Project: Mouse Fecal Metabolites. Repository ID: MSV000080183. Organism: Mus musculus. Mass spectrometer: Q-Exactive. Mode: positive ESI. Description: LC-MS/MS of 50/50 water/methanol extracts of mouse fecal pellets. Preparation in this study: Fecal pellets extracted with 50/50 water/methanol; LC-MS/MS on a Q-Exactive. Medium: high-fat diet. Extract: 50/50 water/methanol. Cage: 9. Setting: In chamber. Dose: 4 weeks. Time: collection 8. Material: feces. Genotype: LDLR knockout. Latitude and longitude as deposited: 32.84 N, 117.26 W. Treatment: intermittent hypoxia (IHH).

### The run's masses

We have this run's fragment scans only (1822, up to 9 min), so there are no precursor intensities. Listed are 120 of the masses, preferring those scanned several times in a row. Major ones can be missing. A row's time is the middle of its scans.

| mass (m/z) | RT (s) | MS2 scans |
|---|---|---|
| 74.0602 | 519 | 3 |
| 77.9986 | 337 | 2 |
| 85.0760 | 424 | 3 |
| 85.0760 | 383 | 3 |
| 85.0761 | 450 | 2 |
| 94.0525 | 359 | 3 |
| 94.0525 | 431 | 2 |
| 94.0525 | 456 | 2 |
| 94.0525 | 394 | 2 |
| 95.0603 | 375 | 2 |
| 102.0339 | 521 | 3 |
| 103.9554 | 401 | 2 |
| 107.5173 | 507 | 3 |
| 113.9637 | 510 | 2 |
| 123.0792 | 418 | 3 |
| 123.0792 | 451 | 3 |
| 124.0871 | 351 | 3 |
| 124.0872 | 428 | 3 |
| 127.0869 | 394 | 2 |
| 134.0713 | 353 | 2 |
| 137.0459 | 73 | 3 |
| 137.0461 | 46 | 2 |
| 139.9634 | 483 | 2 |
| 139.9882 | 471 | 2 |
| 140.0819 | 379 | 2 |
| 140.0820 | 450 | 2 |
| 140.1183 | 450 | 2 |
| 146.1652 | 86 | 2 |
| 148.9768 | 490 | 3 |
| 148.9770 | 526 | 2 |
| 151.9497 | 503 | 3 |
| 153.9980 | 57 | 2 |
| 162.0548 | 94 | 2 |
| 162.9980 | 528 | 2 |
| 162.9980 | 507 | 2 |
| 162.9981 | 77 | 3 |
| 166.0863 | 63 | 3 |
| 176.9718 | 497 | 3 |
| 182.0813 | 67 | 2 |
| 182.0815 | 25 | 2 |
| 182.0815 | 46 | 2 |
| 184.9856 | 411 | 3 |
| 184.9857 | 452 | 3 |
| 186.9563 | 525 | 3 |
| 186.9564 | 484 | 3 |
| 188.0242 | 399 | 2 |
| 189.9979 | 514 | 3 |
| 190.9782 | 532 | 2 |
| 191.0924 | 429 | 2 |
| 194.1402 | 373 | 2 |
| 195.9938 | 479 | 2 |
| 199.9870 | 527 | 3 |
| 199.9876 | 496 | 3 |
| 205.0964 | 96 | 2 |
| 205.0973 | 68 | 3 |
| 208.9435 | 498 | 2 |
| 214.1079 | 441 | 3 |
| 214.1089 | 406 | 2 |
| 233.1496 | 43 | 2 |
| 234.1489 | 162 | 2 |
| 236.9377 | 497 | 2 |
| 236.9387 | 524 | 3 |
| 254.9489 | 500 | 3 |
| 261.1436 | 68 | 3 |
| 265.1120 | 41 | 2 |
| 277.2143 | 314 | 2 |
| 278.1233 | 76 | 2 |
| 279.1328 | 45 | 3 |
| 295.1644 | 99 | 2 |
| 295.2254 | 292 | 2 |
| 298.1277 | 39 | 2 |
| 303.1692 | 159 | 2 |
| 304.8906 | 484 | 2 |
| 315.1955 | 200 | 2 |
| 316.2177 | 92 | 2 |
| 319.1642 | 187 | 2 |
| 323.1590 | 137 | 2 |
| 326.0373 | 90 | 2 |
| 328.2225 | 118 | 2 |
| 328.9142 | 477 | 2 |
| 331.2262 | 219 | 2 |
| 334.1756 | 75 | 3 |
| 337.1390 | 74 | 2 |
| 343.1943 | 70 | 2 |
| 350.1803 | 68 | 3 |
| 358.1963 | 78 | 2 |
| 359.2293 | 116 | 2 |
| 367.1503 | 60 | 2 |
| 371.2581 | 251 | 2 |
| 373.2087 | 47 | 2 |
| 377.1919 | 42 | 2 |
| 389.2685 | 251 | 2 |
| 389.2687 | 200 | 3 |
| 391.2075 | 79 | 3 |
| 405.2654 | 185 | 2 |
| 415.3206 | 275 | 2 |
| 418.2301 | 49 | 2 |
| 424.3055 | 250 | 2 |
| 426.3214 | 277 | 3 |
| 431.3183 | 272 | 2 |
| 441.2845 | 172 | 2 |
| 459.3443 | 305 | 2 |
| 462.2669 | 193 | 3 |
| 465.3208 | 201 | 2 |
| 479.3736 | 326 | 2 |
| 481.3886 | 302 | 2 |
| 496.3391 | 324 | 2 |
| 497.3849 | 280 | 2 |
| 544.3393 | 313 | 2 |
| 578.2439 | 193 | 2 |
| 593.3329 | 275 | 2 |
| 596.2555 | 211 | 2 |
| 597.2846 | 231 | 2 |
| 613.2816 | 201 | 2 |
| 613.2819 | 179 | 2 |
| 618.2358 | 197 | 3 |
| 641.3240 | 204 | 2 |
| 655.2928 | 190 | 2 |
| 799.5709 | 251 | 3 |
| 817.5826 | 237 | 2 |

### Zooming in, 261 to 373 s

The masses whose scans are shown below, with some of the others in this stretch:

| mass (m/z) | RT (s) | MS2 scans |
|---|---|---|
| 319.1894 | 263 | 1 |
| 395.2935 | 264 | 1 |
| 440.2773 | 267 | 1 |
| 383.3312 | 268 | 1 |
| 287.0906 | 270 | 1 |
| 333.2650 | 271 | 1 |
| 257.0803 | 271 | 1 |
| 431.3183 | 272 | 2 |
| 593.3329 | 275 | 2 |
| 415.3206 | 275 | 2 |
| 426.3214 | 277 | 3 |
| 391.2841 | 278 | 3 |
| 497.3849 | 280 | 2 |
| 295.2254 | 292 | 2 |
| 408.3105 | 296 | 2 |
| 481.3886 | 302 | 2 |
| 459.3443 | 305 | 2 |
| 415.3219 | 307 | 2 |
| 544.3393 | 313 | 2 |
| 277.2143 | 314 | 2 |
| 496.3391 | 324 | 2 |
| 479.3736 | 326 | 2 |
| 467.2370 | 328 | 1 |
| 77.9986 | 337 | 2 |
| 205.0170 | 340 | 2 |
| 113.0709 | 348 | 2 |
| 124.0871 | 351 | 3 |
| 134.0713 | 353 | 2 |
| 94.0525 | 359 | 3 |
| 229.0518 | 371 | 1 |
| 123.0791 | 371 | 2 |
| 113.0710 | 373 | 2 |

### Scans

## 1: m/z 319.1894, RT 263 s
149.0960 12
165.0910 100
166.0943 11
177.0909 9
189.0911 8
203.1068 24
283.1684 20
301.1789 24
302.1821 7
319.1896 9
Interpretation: The ion is C19H27O4+. Estimated probability 1.00.
Assigned peaks:
- 149.0960 = C10H13O+
- 165.0910 = C10H13O2+
- 177.0909 = C11H13O2+
- 189.0911 = C12H13O2+
- 203.1068 = C13H15O2+
- 283.1684 = C19H23O2+ (2 H2O lost)
- 301.1789 = C19H25O3+ (H2O lost)
- 319.1896 = C19H27O4+ (precursor)

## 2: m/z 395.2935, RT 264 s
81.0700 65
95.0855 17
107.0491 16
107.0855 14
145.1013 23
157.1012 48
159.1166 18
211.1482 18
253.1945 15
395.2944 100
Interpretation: The ion is C27H39O2+. Estimated probability 1.00.
Assigned peaks:
- 81.0700 = C6H9+
- 95.0855 = C7H11+
- 107.0491 = C7H7O+
- 107.0855 = C8H11+
- 145.1013 = C11H13+
- 157.1012 = C12H13+
- 159.1166 = C12H15+
- 211.1482 = C16H19+
- 253.1945 = C19H25+
- 395.2944 = C27H39O2+ (precursor)

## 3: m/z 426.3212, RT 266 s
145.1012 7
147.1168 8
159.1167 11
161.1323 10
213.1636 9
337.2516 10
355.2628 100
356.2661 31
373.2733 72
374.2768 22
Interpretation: Putatively cholic acid (C24H40O5, [M+NH4]+): CC(CCC(=O)O)C1CCC2C3C(O)CC4CC(O)CCC4(C)C3CC(O)C12C.
Assigned peaks:
- 145.1012 = C11H13+
- 147.1168 = C11H15+
- 159.1167 = C12H15+
- 161.1323 = C12H17+
- 213.1636 = C16H21+
- 337.2516 = C24H33O+
- 355.2628 = C24H35O2+
- 373.2733 = C24H37O3+ (2 H2O + NH3 lost)

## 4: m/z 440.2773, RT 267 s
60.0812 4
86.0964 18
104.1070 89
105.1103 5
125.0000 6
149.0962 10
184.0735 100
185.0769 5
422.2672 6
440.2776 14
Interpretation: Lipid: LPC 12:0 (C20H42NO7P, [M+H]+).
Assigned peaks:
- 60.0812 = C3H10N+
- 86.0964 = C5H12N+
- 104.1070 = C5H14NO+
- 125.0000 = C2H6O4P+
- 149.0962 = C10H13O+
- 184.0735 = C5H15NO4P+
- 422.2672 = C20H41NO6P+ (H2O lost)
- 440.2776 = C20H43NO7P+ (precursor)

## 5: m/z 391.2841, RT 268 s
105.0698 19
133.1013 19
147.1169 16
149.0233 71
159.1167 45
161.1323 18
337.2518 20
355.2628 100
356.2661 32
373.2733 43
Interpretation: The ion is C24H39O4+. Estimated probability 1.00.
Assigned peaks:
- 105.0698 = C8H9+
- 133.1013 = C10H13+
- 147.1169 = C11H15+
- 149.0233 = C8H5O3+
- 159.1167 = C12H15+
- 161.1323 = C12H17+
- 337.2518 = C24H33O+ (3 H2O lost)
- 355.2628 = C24H35O2+ (2 H2O lost)
- 373.2733 = C24H37O3+ (H2O lost)

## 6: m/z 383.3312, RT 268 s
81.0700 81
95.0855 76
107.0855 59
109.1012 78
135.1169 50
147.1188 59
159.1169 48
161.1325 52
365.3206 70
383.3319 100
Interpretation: The ion is C27H43O+. Estimated probability 0.98.
Assigned peaks:
- 81.0700 = C6H9+
- 95.0855 = C7H11+
- 107.0855 = C8H11+
- 109.1012 = C8H13+
- 135.1169 = C10H15+
- 159.1169 = C12H15+
- 161.1325 = C12H17+
- 365.3206 = C27H41+ (H2O lost)
- 383.3319 = C27H43O+ (precursor)

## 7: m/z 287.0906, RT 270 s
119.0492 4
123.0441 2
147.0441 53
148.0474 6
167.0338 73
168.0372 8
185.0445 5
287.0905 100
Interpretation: Putatively Sakuranetin (C16H14O5, [M+H]+): COc1cc(O)c2c(c1)OC(c1ccc(O)cc1)CC2=O.
Assigned peaks:
- 119.0492 = C8H7O+
- 123.0441 = C7H7O2+
- 147.0441 = C9H7O2+
- 167.0338 = C8H7O4+
- 287.0905 = C16H15O5+ (precursor)

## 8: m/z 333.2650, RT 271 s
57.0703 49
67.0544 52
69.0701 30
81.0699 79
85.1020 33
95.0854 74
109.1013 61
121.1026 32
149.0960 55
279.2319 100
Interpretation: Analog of FA 18:1;O2; mass difference +18.0106, +H2O. That gives C18H37O5+. Most simply water added: a hydrated form, or a less dehydrated ion of the same compound, position undetermined. Treat the relationship as a lead only.
Assigned peaks:
- 57.0703 = C4H9+
- 67.0544 = C5H7+
- 69.0701 = C5H9+
- 81.0699 = C6H9+
- 85.1020 = C6H13+
- 95.0854 = C7H11+
- 109.1013 = C8H13+
- 279.2319 = C18H31O2+ (3 H2O lost)

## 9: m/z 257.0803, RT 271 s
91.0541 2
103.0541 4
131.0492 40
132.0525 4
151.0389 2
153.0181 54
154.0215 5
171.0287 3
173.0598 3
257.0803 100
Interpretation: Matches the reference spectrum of Pinocembrin. Formula C15H12O4, ion [M+H]+, structure O=C1CC(c2ccccc2)Oc2cc(O)cc(O)c21.
Assigned peaks:
- 103.0541 = C8H7+
- 131.0492 = C9H7O+
- 151.0389 = C8H7O3+
- 153.0181 = C7H5O4+
- 173.0598 = C11H9O2+ (C4H4O2 lost)
- 257.0803 = C15H13O4+ (precursor)

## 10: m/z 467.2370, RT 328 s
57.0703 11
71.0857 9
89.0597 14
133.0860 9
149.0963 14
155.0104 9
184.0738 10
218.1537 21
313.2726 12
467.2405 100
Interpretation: By mass alone: 89.0597 C4H9O2+, 71.0857 C5H11+, 57.0703 C4H9+. No formula scored well. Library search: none.

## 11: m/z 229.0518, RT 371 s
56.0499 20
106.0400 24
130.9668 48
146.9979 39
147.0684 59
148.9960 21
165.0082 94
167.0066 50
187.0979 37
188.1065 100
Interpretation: No formula scored well. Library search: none.

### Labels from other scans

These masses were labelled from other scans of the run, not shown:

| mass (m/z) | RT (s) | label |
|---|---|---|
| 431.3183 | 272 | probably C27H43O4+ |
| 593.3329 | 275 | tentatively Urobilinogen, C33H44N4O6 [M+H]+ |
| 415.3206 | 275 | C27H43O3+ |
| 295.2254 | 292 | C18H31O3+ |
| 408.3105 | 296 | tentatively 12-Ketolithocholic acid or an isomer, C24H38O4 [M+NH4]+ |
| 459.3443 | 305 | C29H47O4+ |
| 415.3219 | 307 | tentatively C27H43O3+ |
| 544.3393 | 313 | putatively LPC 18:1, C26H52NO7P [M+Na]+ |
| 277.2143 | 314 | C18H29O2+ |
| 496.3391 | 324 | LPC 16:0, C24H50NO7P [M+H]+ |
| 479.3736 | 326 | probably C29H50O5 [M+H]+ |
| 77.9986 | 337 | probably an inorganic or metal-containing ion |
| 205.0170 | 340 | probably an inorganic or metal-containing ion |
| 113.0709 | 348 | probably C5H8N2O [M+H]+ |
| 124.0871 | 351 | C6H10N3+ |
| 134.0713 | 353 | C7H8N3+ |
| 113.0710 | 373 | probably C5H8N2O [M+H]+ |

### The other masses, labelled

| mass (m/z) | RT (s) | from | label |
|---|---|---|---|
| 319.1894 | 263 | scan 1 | C19H27O4+ |
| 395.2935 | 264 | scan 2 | C27H39O2+ |
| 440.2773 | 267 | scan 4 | LPC 12:0, C20H42NO7P [M+H]+ |
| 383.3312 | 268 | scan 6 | C27H43O+ |
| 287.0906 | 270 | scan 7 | putatively Sakuranetin, C16H14O5 [M+H]+ |
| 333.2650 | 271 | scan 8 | C18H37O5+ |
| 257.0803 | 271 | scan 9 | putatively Pinocembrin, C15H12O4 [M+H]+ |
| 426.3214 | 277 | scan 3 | putatively cholic acid, C24H40O5 [M+NH4]+ |
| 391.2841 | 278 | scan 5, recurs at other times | C24H39O4+ (perhaps background, or a peak's tail) |
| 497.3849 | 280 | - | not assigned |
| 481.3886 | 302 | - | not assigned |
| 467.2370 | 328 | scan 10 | not assigned |
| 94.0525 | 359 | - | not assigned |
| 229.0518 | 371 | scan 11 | not assigned |
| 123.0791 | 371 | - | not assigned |